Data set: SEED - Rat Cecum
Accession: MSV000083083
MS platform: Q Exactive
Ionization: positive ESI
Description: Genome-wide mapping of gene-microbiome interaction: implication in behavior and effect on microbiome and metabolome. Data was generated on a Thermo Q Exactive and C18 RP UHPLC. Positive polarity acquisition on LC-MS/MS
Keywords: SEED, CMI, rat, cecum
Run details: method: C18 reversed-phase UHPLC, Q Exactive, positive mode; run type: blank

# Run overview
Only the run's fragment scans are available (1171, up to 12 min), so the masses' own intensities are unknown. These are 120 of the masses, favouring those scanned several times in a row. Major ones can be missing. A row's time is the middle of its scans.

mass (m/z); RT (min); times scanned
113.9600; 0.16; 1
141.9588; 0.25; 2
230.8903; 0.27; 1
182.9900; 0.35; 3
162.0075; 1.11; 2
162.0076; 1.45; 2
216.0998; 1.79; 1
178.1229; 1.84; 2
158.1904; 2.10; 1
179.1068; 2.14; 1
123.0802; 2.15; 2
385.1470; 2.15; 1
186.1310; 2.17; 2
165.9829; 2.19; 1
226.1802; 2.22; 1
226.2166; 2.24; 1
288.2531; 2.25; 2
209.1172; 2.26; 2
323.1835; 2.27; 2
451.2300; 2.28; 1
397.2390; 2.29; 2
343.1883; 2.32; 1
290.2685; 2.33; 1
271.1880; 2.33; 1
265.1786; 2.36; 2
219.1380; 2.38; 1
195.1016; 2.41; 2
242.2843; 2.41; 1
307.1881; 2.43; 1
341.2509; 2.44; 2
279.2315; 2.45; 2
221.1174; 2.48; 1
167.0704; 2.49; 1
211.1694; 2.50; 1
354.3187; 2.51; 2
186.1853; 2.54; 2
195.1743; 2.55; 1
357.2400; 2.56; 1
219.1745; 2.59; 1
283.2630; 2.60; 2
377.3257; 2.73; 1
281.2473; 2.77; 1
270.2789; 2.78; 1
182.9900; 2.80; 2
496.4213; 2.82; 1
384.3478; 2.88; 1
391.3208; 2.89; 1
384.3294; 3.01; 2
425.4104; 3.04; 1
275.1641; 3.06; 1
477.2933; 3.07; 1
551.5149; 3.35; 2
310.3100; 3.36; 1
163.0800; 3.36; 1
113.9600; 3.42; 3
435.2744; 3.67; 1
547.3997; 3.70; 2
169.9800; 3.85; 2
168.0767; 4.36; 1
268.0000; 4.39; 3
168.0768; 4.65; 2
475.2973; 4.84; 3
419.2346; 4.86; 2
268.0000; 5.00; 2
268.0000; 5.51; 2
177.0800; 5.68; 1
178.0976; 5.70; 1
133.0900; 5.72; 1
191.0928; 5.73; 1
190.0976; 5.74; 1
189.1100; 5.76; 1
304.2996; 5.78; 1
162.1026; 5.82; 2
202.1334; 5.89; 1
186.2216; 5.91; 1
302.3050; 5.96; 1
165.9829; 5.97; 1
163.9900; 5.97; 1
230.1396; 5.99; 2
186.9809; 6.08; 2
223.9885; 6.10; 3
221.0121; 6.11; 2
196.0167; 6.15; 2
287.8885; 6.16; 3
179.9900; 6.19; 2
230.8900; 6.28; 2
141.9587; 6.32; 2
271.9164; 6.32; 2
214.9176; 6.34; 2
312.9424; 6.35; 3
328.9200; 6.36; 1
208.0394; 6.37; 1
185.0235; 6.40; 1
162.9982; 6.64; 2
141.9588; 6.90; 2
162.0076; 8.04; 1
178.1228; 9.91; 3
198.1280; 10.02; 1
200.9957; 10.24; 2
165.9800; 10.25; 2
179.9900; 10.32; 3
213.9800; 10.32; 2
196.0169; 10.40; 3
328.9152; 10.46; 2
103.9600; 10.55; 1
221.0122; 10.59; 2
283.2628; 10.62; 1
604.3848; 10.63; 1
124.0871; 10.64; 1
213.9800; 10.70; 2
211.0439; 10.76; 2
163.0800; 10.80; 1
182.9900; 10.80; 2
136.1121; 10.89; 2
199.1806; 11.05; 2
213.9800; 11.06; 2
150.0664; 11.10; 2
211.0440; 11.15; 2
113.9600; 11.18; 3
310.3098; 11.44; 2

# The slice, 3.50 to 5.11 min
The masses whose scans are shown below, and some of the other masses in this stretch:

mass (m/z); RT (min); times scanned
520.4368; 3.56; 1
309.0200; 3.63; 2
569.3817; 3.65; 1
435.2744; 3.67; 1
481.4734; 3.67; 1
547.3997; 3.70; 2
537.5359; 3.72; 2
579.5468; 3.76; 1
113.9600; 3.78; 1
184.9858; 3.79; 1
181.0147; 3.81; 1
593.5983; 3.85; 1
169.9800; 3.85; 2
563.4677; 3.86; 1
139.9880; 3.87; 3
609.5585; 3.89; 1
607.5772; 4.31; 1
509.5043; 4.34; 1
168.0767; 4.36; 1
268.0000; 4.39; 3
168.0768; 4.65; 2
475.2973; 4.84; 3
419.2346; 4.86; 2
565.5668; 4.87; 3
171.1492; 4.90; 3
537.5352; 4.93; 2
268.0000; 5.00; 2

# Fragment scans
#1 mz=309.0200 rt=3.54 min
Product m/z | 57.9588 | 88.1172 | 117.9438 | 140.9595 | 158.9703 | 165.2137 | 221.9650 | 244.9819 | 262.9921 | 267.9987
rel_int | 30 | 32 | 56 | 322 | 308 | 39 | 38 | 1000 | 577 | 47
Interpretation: Likely inorganic or metal-containing ion.

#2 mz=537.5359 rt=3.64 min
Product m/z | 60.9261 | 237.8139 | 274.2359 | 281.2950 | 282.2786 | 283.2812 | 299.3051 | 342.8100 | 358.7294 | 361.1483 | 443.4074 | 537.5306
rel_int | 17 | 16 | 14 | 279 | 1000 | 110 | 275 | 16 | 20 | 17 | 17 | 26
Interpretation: C34H69N2O2+; most likely C34H68N2O2 as [M+H]+. No structure assigned.
Chance of each structure for C34H68N2O2 [M+H]+:
  N-[2-(hexadecanoylamino)ethyl]hexadecanamide, CCCCCCCCCCCCCCCC(=O)NCCNC(=O)CCCCCCCCCCCCCCC (58%)
  none of these (42%)
Peak assignments:
  m/z 281.2950 C18H37N2+
  m/z 282.2786 C18H36NO+
  m/z 299.3051 C18H39N2O+
  m/z 537.5306 C34H69N2O2+ precursor

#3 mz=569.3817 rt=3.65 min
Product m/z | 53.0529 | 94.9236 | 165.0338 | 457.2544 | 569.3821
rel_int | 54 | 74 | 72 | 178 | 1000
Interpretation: Tentatively tris(2-methylheptyl) benzene-1,2,4-tricarboxylate, CCCCCC(C)COC(=O)c1ccc(C(=O)OCC(C)CCCCC)c(C(=O)OCC(C)CCCCC)c1 or a related isomer (C33H54O6, [M+Na]+). Another ion of the same compound would help confirm this.
Peak assignments:
  m/z 457.2544 C25H38NaO6+
  m/z 569.3821 C33H54NaO6+ precursor

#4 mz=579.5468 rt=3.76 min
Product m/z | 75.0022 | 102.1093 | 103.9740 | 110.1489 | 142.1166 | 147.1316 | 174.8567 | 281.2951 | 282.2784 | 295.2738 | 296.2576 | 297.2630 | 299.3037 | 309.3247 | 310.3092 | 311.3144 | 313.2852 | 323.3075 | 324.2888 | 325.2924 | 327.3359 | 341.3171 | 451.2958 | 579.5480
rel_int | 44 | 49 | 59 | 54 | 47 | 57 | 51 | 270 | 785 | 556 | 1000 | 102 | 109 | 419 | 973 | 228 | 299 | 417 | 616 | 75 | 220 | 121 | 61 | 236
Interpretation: C36H71N2O3+; most likely C36H70N2O3 as [M+H]+. No structure assigned.
Chance of each structure for C36H70N2O3 [M+H]+:
  CCCCCCCCCCCCCCCC(=O)NCCN(C(C)=O)C(=O)CCCCCCCCCCCCCCC (in silico) (13%)
  CCCCCCCCCCCCCCCC(=O)N(CCNC(C)=O)C(=O)CCCCCCCCCCCCCCC (in silico) (3%)
  none of these (84%)
Peak assignments:
  m/z 281.2951 C18H37N2+
  m/z 282.2784 C18H36NO+
  m/z 295.2738 C18H35N2O+
  m/z 296.2576 C18H34NO2+
  m/z 310.3092 C20H40NO+
  m/z 313.2852 C18H37N2O2+
  m/z 324.2888 C20H38NO2+
  m/z 327.3359 C20H43N2O+
  m/z 341.3171 C20H41N2O2+
  m/z 579.5480 C36H71N2O3+ precursor

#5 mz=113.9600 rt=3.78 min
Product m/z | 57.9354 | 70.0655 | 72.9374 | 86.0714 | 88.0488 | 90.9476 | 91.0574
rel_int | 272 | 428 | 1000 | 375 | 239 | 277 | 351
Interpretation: Likely inorganic or metal-containing ion. A better scan would help confirm this.

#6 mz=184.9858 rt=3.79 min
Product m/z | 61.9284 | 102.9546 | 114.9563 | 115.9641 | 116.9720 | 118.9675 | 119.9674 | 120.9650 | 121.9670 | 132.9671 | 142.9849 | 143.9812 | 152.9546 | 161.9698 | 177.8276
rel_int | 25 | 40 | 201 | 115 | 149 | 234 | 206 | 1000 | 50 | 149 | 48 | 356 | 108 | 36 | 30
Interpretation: Likely inorganic or metal-containing ion.

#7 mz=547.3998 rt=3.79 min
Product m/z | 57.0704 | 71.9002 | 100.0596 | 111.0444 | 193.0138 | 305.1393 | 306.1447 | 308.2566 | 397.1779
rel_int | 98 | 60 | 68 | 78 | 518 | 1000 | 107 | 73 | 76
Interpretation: Comes out with scan 3, and the two masses fit one molecule, C33H54O6, as [M+Na]+ there and [M+H]+ here. The ion is then C33H55O6+.
Chance of each structure for C33H54O6 [M+H]+:
  Tris(2-ethylhexyl)trimellitate, CCCCC(CC)COC(=O)c1ccc(C(=O)OCC(CC)CCCC)c(C(=O)OCC(CC)CCCC)c1 (27%)
  trioctyl benzene-1,2,4-tricarboxylate, CCCCCCCCOC(=O)c1ccc(C(=O)OCCCCCCCC)c(C(=O)OCCCCCCCC)c1 (19%)
  tris(6-methylheptyl) benzene-1,2,4-tricarboxylate, CC(C)CCCCCOC(=O)c1ccc(C(=O)OCCCCCC(C)C)c(C(=O)OCCCCCC(C)C)c1 (5%)
  trioctan-2-yl benzene-1,2,4-tricarboxylate, CCCCCCC(C)OC(=O)c1ccc(C(=O)OC(C)CCCCCC)c(C(=O)OC(C)CCCCCC)c1 (4%)
  none of these (45%)
Peak assignments:
  m/z 57.0704 C4H9+
  m/z 111.0444 C6H7O2+
  m/z 193.0138 C9H5O5+
  m/z 305.1393 C17H21O5+

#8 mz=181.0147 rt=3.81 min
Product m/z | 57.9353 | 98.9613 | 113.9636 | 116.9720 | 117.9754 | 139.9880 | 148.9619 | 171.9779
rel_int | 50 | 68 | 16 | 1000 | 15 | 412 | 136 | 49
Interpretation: Likely inorganic or metal-containing ion.

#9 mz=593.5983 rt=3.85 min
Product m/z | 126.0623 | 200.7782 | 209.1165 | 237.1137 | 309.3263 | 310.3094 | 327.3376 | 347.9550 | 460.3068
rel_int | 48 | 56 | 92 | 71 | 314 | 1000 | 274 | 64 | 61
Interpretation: Tentatively CCCCCCCCCCCCCCCCCC(=O)NCCNC(=O)CCCCCCCCCCCCCCCCC or a related isomer (C38H76N2O2, [M+H]+). Likely class: Fatty Acyls.
Chance of each structure for C38H76N2O2 [M+H]+:
  CCCCCCCCCCCCCCCCCC(=O)NCCNC(=O)CCCCCCCCCCCCCCCCC (48%)
  none of these (52%)
Peak assignments:
  m/z 309.3263 C20H41N2+
  m/z 310.3094 C20H40NO+
  m/z 327.3376 C20H43N2O+

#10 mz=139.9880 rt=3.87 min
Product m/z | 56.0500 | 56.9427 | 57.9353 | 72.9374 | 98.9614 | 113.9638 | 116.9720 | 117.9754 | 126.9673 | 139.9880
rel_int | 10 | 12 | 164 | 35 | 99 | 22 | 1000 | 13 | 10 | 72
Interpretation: Likely inorganic or metal-containing ion.

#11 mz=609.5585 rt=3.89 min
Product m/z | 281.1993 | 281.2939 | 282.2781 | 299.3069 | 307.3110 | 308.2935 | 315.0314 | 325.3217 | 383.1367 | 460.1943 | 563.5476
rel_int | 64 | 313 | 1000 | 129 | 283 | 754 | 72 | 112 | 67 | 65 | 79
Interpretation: C37H73N2O4+; most likely C37H72N2O4 as [M+H]+. No structure assigned.
Peak assignments:
  m/z 282.2781 C18H36NO+
  m/z 299.3069 C18H39N2O+
  m/z 307.3110 C20H39N2+
  m/z 325.3217 C20H41N2O+

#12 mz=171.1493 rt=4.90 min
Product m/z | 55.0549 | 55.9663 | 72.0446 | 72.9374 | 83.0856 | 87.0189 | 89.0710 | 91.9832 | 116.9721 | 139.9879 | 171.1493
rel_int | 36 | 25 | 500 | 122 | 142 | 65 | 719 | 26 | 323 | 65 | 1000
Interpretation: C9H19N2O+; most likely C9H18N2O as [M+H]+. No structure assigned.
Chance of each structure for C9H18N2O [M+H]+:
  3-Cyclohexyl-1,1-dimethylurea, CN(C)C(=O)NC1CCCCC1 (46%)
  none of these (54%)
Peak assignments:
  m/z 55.0549 C4H7+
  m/z 72.0446 C3H6NO+
  m/z 83.0856 C6H11+
  m/z 89.0710 C3H9N2O+
  m/z 171.1493 C9H19N2O+ precursor

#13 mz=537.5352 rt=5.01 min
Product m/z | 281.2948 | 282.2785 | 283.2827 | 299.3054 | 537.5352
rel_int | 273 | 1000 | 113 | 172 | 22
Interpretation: C34H69N2O2+; most likely C34H68N2O2 as [M+H]+. No structure assigned. Likely class: Fatty Acyls.
Chance of each structure for C34H68N2O2 [M+H]+:
  N-[2-(hexadecanoylamino)ethyl]hexadecanamide, CCCCCCCCCCCCCCCC(=O)NCCNC(=O)CCCCCCCCCCCCCCC (58%)
  none of these (42%)
Peak assignments:
  m/z 281.2948 C18H37N2+
  m/z 282.2785 C18H36NO+
  m/z 299.3054 C18H39N2O+
  m/z 537.5352 C34H69N2O2+ precursor

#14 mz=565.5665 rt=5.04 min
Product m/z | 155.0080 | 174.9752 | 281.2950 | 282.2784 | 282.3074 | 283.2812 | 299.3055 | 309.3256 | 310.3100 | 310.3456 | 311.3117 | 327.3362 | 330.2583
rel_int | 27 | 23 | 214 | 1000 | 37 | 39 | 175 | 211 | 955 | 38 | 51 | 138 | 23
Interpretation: C36H73N2O2+; most likely C36H72N2O2 as [M+H]+. No structure assigned. Likely class: Fatty Acyls.
Chance of each structure for C36H72N2O2 [M+H]+:
  N-[2-(hexadecanoylamino)ethyl]octadecanamide, CCCCCCCCCCCCCCCCCC(=O)NCCNC(=O)CCCCCCCCCCCCCCC (56%)
  none of these (44%)
Peak assignments:
  m/z 281.2950 C18H37N2+
  m/z 282.2784 C18H36NO+
  m/z 299.3055 C18H39N2O+
  m/z 309.3256 C20H41N2+
  m/z 310.3100 C20H40NO+
  m/z 327.3362 C20H43N2O+

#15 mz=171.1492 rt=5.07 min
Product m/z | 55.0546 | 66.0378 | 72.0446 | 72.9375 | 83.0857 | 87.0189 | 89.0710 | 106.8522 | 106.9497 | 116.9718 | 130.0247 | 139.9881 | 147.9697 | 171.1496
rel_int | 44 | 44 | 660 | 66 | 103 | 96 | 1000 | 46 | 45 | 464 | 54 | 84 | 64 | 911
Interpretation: C9H19N2O+; most likely C9H18N2O as [M+H]+. No structure assigned.
Chance of each structure for C9H18N2O [M+H]+:
  3-Cyclohexyl-1,1-dimethylurea, CN(C)C(=O)NC1CCCCC1 (45%)
  none of these (55%)
Peak assignments:
  m/z 55.0546 C4H7+
  m/z 72.0446 C3H6NO+
  m/z 83.0857 C6H11+
  m/z 89.0710 C3H9N2O+
  m/z 171.1496 C9H19N2O+ precursor

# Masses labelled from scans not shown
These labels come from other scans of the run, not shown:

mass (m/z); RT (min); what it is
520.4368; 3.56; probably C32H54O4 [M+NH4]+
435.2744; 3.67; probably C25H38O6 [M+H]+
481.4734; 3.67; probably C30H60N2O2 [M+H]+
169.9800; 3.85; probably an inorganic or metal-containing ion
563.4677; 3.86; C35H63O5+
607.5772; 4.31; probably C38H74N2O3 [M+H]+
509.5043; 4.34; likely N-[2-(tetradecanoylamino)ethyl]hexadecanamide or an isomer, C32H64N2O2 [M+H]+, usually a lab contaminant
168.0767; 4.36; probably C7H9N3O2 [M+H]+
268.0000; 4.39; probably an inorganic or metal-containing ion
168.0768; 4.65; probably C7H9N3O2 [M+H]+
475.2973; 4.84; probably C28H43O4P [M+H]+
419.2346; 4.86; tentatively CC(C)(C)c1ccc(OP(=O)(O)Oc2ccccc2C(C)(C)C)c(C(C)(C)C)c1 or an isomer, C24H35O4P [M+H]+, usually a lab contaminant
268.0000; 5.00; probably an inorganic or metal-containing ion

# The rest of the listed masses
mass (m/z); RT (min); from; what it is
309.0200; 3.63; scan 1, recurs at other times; probably an inorganic or metal-containing ion (perhaps background, or a peak's tail)
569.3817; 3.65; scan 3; tentatively tris(2-methylheptyl) benzene-1,2,4-tricarboxylate or an isomer, C33H54O6 [M+Na]+, usually a lab contaminant
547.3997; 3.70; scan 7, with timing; probably [M+H]+ of the molecule that gives 569.3817 (C33H54O6), usually a lab contaminant
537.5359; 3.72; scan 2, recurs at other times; probably C34H68N2O2 [M+H]+ (perhaps background, or a peak's tail)
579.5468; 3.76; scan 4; probably C36H70N2O3 [M+H]+
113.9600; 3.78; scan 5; probably an inorganic or metal-containing ion
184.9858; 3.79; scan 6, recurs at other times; probably an inorganic or metal-containing ion (perhaps background, or a peak's tail)
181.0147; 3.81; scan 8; probably an inorganic or metal-containing ion
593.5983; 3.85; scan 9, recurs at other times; tentatively CCCCCCCCCCCCCCCCCC(=O)NCCNC(=O)CCCCCCCCCCCCCCCCC or an isomer, C38H76N2O2 [M+H]+, usually a lab contaminant (perhaps background, or a peak's tail)
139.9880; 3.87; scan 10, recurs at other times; probably an inorganic or metal-containing ion (perhaps background, or a peak's tail)
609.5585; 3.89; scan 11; probably C37H72N2O4 [M+H]+
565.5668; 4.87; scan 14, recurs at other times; probably C36H72N2O2 [M+H]+ (perhaps background, or a peak's tail)
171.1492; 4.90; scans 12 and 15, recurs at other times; probably C9H18N2O [M+H]+ (perhaps background, or a peak's tail)
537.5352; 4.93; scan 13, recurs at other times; probably C34H68N2O2 [M+H]+ (perhaps background, or a peak's tail)

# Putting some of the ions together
- At 3.65 min, 2 masses probably come from one molecule, tentatively tris(2-methylheptyl) benzene-1,2,4-tricarboxylate or an isomer (C33H54O6), usually a lab contaminant: 569.3817 [M+Na]+ and 547.3997 [M+H]+.